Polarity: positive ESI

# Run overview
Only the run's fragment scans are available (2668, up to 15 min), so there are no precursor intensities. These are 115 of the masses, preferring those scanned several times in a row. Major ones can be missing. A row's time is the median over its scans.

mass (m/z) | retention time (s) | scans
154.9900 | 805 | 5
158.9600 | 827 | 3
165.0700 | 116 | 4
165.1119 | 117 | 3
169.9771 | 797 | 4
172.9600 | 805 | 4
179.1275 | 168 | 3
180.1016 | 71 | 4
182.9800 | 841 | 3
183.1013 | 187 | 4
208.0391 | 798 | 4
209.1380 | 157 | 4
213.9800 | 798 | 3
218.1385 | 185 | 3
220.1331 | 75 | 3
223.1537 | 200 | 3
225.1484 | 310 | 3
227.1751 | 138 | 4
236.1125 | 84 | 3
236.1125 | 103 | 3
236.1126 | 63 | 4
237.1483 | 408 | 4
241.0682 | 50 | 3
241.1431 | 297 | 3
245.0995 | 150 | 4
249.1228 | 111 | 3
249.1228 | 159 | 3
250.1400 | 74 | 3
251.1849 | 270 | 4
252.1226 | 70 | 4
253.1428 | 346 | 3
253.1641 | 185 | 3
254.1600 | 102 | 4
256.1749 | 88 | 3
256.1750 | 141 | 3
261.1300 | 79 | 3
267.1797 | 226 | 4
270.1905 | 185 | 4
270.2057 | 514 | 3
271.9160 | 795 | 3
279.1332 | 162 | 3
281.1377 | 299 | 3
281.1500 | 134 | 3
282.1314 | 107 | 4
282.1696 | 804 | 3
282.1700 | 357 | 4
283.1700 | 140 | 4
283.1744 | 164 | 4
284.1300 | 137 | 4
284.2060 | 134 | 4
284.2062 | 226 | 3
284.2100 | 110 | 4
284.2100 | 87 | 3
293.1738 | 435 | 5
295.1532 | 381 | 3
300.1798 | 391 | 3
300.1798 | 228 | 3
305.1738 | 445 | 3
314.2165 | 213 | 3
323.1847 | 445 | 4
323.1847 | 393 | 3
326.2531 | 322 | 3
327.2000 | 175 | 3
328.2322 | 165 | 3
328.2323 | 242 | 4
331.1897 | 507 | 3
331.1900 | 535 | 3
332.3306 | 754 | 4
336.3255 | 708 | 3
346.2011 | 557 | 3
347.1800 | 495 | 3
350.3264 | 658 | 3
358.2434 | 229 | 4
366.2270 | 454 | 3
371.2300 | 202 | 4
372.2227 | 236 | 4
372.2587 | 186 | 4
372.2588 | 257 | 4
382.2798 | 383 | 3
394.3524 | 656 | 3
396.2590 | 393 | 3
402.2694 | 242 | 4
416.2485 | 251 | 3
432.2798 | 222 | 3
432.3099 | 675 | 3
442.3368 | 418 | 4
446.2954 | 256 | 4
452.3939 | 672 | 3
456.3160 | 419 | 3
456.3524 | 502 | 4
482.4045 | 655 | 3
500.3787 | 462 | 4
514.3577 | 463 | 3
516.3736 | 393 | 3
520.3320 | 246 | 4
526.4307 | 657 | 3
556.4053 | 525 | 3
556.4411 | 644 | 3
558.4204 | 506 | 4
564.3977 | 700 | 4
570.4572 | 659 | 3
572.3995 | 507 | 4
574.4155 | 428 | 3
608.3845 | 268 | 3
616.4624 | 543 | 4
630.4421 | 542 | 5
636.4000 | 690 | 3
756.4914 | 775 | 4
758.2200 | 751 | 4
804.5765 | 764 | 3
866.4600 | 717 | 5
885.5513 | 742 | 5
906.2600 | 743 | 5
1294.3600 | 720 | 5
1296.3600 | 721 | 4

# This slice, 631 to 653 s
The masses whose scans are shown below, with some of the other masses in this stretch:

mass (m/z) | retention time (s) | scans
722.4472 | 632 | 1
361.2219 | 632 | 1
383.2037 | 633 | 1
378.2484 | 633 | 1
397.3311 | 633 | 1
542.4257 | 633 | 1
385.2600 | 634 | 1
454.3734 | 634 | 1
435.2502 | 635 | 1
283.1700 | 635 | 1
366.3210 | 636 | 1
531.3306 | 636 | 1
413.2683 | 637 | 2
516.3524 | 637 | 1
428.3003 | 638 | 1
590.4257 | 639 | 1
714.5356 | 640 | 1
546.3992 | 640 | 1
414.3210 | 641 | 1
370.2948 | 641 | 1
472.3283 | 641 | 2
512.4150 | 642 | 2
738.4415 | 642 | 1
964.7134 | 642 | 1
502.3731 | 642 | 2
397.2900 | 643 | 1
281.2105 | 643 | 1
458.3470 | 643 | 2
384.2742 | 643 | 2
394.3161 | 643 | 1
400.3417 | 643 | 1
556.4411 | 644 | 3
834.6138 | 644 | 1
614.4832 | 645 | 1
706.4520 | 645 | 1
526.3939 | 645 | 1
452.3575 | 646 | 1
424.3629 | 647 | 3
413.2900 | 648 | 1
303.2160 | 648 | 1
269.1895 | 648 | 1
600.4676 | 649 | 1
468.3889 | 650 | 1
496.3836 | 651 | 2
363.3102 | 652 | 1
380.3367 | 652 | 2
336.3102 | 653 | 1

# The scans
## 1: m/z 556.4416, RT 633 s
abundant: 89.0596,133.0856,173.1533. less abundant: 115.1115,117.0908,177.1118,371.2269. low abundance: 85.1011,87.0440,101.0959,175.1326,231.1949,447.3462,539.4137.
Likely formula C28H58O9 ([M+NH4]+, ion C28H62NO9+). This scan alone may not settle the call. (p = 0.84).
Structure candidates for C28H58O9 [M+NH4]+, most likely first:
- Octaethylene glycol monododecyl ether, CCCCCCCCCCCCOCCOCCOCCOCCOCCOCCOCCOCCO, p=40%
- none of these, p=60%

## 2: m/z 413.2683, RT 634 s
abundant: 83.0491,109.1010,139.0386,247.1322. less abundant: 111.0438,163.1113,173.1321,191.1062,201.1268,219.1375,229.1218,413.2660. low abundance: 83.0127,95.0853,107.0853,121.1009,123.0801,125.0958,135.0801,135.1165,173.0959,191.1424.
Peaks explained: 247.1322 C15H19O3+, 219.1375 C14H19O2+, 201.1268 C14H17O+, 139.0386 C7H7O3+, 109.1010 C8H13+, 83.0491 C5H7O+. Composition C26H37O4+; not identified further. (p = 1.00)

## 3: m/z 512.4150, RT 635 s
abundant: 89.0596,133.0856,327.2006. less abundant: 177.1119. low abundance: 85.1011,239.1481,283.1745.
Fragment formulas: 327.2006 C14H31O8+, 177.1119 C8H17O4+, 89.0596 C4H9O2+. Likely formula C26H54O8 ([M+NH4]+, ion C26H58NO8+). (p = 0.94)

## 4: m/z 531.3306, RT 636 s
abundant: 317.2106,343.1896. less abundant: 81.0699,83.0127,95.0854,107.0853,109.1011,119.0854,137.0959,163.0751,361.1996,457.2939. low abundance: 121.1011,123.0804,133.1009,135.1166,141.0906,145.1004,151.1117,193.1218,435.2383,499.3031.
Composition C31H47O7+; not identified further. (p = 0.94)

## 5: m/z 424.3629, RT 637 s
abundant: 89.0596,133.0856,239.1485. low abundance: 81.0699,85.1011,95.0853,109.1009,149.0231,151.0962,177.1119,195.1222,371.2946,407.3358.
[M+NH4]+ of C22H46O6; probably Laureth-5, CCCCCCCCCCCCOCCOCCOCCOCCOCCO or a near isomer. (p = 0.79)

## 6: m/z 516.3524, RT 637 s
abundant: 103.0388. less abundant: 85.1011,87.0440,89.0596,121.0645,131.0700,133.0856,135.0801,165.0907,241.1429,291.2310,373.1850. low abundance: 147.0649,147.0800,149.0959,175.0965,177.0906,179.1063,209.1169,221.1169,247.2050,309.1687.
Fragment formulas: 103.0388 C4H7O3+, 87.0440 C4H7O2+. Tentatively CCCCCCCCCc1ccc(OCCOCCOCCOCCOCCOCC(=O)O)cc1 or a related isomer (C27H46O8, [M+NH4]+). (p = 0.52).
Structure candidates for C27H46O8 [M+NH4]+, most likely first:
- CCCCCCCCCc1ccc(OCCOCCOCCOCCOCCOCC(=O)O)cc1, p=42%
- CCC(C)CCC(CC)c1ccc(OCCOCCOCCOCCOCCOCC(=O)O)cc1, p=8%
- none of these, p=50%

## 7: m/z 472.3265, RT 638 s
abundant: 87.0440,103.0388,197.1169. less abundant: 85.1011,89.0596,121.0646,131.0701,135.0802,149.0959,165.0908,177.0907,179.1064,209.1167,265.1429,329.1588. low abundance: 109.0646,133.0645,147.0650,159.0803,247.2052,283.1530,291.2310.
Assigned product ions: 197.1169 C11H17O3+, 103.0388 C4H7O3+. Tentatively CCCCCCCCCc1ccc(OCCOCCOCCOCCOCC(=O)O)cc1 or a related isomer (C25H42O7, [M+NH4]+). (p = 0.52).
Structure candidates for C25H42O7 [M+NH4]+, most likely first:
- CCCCCCCCCc1ccc(OCCOCCOCCOCCOCC(=O)O)cc1, p=21%
- CCC(C)CCC(CC)c1ccc(OCCOCCOCCOCCOCC(=O)O)cc1, p=9%
- CCCCCCC(C)(C)c1ccc(OCCOCCOCCOCCOCC(=O)O)cc1 (in silico), p=5%
- none of these, p=65%

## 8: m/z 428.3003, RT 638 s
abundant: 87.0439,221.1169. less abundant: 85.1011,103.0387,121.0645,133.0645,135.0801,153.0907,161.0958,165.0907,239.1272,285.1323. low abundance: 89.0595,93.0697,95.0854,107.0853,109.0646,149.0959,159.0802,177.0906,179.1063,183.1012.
Assigned ions: 285.1323 C14H21O6+, 221.1169 C13H17O3+, 135.0801 C9H11O+, 121.0645 C8H9O+, 103.0387 C4H7O3+, 87.0439 C4H7O2+. Composition C23H42NO6+; not identified further. (p = 0.98)

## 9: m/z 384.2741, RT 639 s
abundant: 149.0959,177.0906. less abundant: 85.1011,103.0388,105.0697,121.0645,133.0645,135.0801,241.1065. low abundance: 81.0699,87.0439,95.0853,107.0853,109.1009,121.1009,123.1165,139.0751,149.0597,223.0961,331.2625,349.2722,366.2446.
Peaks explained: 177.0906 C11H13O2+, 149.0959 C10H13O+, 133.0645 C9H9O+. Likely formula C21H34O5 ([M+NH4]+, ion C21H38NO5+). (p = 0.79)

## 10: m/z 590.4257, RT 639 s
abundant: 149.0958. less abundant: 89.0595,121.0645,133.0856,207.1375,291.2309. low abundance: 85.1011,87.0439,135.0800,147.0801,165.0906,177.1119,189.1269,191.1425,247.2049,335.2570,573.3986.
Best ion formula, uncertain: C31H60NO9+. (p = 0.71).
Structure candidates for C31H56O9 [M+NH4]+, most likely first:
- CCCCCCCCCc1ccc(OCCOCCOCCOCCOCCOCCOCCOCCO)cc1, p=27%
- CCCCCCCCCc1ccccc1OCCOCCOCCOCCOCCOCCOCCOCCO, p=5%
- CCCCCCC(C)(C)c1ccc(OCCOCCOCCOCCOCCOCCOCCOCCO)cc1, p=4%
- none of these, p=64%

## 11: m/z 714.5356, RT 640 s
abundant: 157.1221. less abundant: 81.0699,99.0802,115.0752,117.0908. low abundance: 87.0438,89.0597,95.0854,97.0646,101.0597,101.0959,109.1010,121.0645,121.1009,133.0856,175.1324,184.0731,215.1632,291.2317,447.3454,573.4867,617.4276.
Fragments: 157.1221 C9H17O2+, 117.0908 C6H13O2+, 115.0752 C6H11O2+, 99.0802 C6H11O+. Best ion formula, uncertain: C36H76NO12+. (p = 0.69).
Structure candidates for C36H72O12 [M+NH4]+, most likely first:
- C=CCOCC(C)OCC(C)OCC(C)OCC(C)OCC(C)OCC(C)OCC(C)OCC(C)OCC(C)OCC(C)OCC(C)O (in silico), p=17%
- none of these, p=83%

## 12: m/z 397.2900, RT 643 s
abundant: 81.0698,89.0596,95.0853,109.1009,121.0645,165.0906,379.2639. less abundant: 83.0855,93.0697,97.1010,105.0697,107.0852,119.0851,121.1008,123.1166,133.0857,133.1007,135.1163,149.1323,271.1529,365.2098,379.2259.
Low-mass fragments fit 121.0645 C8H9O+, 109.1009 C8H13+, 95.0853 C7H11+, 89.0596 C4H9O2+, 81.0698 C6H9+. No formula scored well. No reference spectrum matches.

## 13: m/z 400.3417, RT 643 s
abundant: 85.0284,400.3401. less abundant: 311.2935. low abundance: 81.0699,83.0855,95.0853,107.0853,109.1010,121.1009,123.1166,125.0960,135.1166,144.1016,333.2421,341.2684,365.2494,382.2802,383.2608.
Assigned product ions: 311.2935 C20H39O2+, 95.0853 C7H11+, 85.0284 C4H5O2+. Level 3: CAR 16:0 | C23H45NO4 | [M+H]+.

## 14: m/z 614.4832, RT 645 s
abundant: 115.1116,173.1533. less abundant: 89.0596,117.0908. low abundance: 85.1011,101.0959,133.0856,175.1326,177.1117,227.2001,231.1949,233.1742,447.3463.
Assigned product ions: 173.1533 C10H21O2+, 115.1116 C7H15O+. Likely formula C31H64O10 ([M+NH4]+, ion C31H68NO10+). (p = 0.97).
Structure candidates for C31H64O10 [M+NH4]+, most likely first:
- CCCCOCC(C)OCC(C)OCC(C)OCC(C)OCC(C)OCC(C)OCC(C)OCC(C)OCC(C)O, p=43%
- CCCCOC(C)COC(C)COC(C)COC(C)COC(C)COC(C)COC(C)COC(C)COC(C)CO, p=14%
- none of these, p=43%

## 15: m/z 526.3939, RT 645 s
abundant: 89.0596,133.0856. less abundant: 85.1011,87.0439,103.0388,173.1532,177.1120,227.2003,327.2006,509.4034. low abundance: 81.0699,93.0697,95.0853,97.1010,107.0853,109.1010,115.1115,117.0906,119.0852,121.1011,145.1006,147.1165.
Assigned product ions: 89.0596 C4H9O2+, 85.1011 C6H13+. Likely formula C26H52O9 ([M+NH4]+, ion C26H56NO9+). (p = 0.91).
Structure candidates for C26H52O9 [M+NH4]+, most likely first:
- CCCCCCCCCCCCOCCOCCOCCOCCOCCOCCOCC(=O)O, p=18%
- none of these, p=82%

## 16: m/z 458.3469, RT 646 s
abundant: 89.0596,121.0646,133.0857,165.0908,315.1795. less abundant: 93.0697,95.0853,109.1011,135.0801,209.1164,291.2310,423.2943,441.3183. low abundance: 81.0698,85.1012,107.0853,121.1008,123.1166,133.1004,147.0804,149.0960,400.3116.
Composition C25H48NO6+; not identified further. (p = 1.00) Likely class: Benzene and substituted derivatives.

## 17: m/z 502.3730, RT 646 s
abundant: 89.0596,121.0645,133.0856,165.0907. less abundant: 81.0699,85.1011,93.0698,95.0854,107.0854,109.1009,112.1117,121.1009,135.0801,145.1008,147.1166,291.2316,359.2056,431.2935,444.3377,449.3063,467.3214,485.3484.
Assigned product ions: 359.2056 C18H31O7+, 165.0907 C10H13O2+, 135.0801 C9H11O+, 121.0645 C8H9O+, 109.1009 C8H13+, 95.0854 C7H11+. Composition C27H52NO7+; not identified further. (p = 1.00)

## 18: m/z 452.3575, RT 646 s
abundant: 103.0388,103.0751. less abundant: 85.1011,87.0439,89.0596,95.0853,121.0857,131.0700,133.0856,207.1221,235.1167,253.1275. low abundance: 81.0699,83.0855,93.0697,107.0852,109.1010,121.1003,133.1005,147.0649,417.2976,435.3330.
Fragments: 253.1275 C10H21O7+, 207.1221 C9H19O5+, 103.0751 C5H11O2+, 103.0388 C4H7O3+, 89.0596 C4H9O2+, 85.1011 C6H13+. Likely formula C23H46O7 ([M+NH4]+, ion C23H50NO7+). (p = 0.95).
Structure candidates for C23H46O7 [M+NH4]+, most likely first:
- CCCCCCCCCCCCCOC(=O)COCCOCCOCCOCCO, p=42%
- CCCCCCCCCCCCCOCCOCCOCCOCCOCC(=O)O, p=5%
- none of these, p=53%

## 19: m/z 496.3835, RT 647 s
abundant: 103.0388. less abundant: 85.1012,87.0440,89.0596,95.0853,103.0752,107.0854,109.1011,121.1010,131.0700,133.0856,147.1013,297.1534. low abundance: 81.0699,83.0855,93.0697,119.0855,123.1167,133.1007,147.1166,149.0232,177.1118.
Peaks explained: 297.1534 C12H25O8+, 103.0752 C5H11O2+, 103.0388 C4H7O3+, 95.0853 C7H11+, 89.0596 C4H9O2+, 85.1012 C6H13+. Likely formula C25H50O8 ([M+NH4]+, ion C25H54NO8+). (p = 0.93). Likely class: Carboxylic acids and derivatives.
Structure candidates for C25H50O8 [M+NH4]+, most likely first:
- CCCCCCCCCCCCCOCCOCCOCCOCCOCCOCC(=O)O, p=28%
- none of these, p=72%

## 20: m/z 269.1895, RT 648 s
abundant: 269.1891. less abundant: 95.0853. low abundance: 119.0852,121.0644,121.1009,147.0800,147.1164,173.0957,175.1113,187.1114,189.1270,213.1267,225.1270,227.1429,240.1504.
Best ion formula, uncertain: C19H25O+. The call may need more than this one scan. (p = 0.84)

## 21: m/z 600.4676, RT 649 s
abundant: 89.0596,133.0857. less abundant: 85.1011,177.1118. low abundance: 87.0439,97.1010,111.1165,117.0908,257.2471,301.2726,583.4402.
Fragment formulas: 177.1118 C8H17O4+, 117.0908 C6H13O2+, 89.0596 C4H9O2+, 85.1011 C6H13+. Likely formula C30H62O10 ([M+NH4]+, ion C30H66NO10+). (p = 0.96).
Structure candidates for C30H62O10 [M+NH4]+, most likely first:
- CCCCCCCCCCOCC(C)OCC(C)OCCOCCOCCOCCOCCOCCOCCO, p=51%
- Polidocanol, CCCCCCCCCCCCOCCOCCOCCOCCOCCOCCOCCOCCOCCO, p=3%
- none of these, p=46%

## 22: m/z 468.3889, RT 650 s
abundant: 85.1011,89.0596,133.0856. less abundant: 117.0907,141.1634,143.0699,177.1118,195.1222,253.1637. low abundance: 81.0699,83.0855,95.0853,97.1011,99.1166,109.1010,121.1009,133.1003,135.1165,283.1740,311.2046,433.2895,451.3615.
Assigned ions: 195.1222 C8H19O5+, 85.1011 C6H13+. Likely formula C24H50O7 ([M+NH4]+, ion C24H54NO7+). (p = 0.96). Likely class: Organooxygen compounds.
Structure candidates for C24H50O7 [M+NH4]+, most likely first:
- CCCCCCCCCCOCC(C)OCC(C)OCCOCCOCCOCCO (in silico), p=15%
- none of these, p=85%

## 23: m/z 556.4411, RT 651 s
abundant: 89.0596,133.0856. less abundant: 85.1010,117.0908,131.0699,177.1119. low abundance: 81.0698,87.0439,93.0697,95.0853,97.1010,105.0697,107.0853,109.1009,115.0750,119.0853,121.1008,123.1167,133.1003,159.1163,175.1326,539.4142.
Assigned ions: 131.0699 C6H11O3+, 89.0596 C4H9O2+. Likely formula C28H58O9 ([M+NH4]+, ion C28H62NO9+). (p = 0.99).
Structure candidates for C28H58O9 [M+NH4]+, most likely first:
- Octaethylene glycol monododecyl ether, CCCCCCCCCCCCOCCOCCOCCOCCOCCOCCOCCOCCO, p=24%
- none of these, p=76%

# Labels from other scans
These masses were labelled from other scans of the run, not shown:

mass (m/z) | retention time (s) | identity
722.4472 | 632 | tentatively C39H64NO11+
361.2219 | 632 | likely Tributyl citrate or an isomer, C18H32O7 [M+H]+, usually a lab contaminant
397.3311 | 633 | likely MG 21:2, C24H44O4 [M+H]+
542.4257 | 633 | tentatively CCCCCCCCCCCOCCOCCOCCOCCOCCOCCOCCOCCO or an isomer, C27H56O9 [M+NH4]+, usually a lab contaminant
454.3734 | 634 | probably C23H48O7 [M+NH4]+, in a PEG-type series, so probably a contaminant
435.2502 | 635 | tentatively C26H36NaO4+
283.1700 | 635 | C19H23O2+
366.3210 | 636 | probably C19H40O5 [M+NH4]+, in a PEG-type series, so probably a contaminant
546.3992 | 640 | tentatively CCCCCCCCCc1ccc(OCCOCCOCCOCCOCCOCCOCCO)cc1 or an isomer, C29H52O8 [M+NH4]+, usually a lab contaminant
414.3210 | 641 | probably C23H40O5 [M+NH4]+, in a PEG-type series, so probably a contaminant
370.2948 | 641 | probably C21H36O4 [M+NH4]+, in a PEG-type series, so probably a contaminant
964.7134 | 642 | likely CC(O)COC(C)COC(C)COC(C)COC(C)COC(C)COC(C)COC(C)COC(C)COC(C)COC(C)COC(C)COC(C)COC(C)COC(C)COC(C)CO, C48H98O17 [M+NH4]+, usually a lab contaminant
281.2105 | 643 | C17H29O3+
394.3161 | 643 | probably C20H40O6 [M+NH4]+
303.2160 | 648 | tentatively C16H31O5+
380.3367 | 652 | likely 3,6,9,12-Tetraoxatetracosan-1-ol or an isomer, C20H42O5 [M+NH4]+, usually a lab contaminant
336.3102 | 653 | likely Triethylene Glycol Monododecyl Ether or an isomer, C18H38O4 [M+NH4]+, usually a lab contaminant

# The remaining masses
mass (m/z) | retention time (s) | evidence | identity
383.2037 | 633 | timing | probably [M+Na]+ of the molecule that gives 361.2219 (likely Tributyl citrate or an isomer), usually a lab contaminant
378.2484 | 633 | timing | probably [M+NH4]+ of the molecule that gives 361.2219 (likely Tributyl citrate or an isomer), usually a lab contaminant
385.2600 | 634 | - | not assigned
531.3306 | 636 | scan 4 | C31H47O7+
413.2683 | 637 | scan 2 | C26H37O4+
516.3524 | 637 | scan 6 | tentatively CCCCCCCCCc1ccc(OCCOCCOCCOCCOCCOCC(=O)O)cc1 or an isomer, C27H46O8 [M+NH4]+, usually a lab contaminant
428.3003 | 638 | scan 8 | C23H42NO6+
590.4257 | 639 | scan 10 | tentatively C31H60NO9+, in a PEG-type series, so probably a contaminant
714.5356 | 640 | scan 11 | tentatively C36H76NO12+
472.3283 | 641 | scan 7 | tentatively CCCCCCCCCc1ccc(OCCOCCOCCOCCOCC(=O)O)cc1 or an isomer, C25H42O7 [M+NH4]+, usually a lab contaminant
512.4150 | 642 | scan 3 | probably C26H54O8 [M+NH4]+, in a PEG-type series, so probably a contaminant
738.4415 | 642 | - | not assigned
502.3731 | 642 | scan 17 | C27H52NO7+, in a PEG-type series, so probably a contaminant
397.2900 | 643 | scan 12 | not assigned
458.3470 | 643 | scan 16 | C25H48NO6+, in a PEG-type series, so probably a contaminant
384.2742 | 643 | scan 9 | probably C21H34O5 [M+NH4]+
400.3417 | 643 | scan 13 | CAR 16:0, C23H45NO4 [M+H]+
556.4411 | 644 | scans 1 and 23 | probably C28H58O9 [M+NH4]+, in a PEG-type series, so probably a contaminant
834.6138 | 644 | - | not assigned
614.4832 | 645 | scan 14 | probably C31H64O10 [M+NH4]+, in a PEG-type series, so probably a contaminant
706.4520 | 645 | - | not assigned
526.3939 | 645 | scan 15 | probably C26H52O9 [M+NH4]+
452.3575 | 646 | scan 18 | probably C23H46O7 [M+NH4]+
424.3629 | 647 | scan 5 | likely Laureth-5 or an isomer, C22H46O6 [M+NH4]+, usually a lab contaminant
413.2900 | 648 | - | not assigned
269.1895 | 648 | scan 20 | tentatively C19H25O+
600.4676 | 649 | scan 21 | probably C30H62O10 [M+NH4]+, in a PEG-type series, so probably a contaminant
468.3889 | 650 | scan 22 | probably C24H50O7 [M+NH4]+, in a PEG-type series, so probably a contaminant
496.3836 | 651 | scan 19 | probably C25H50O8 [M+NH4]+
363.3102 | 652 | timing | probably [M+H]+ of the molecule that gives 380.3367 (likely 3,6,9,12-Tetraoxatetracosan-1-ol or an isomer), usually a lab contaminant

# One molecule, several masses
- At 632 s, 3 masses probably come from one molecule, likely Tributyl citrate or an isomer (C18H32O7), usually a lab contaminant: 361.2219 [M+H]+, 383.2037 [M+Na]+ and 378.2484 [M+NH4]+.
- At 652 s, 2 masses probably come from one molecule, likely 3,6,9,12-Tetraoxatetracosan-1-ol or an isomer (C20H42O5), usually a lab contaminant: 380.3367 [M+NH4]+ and 363.3102 [M+H]+.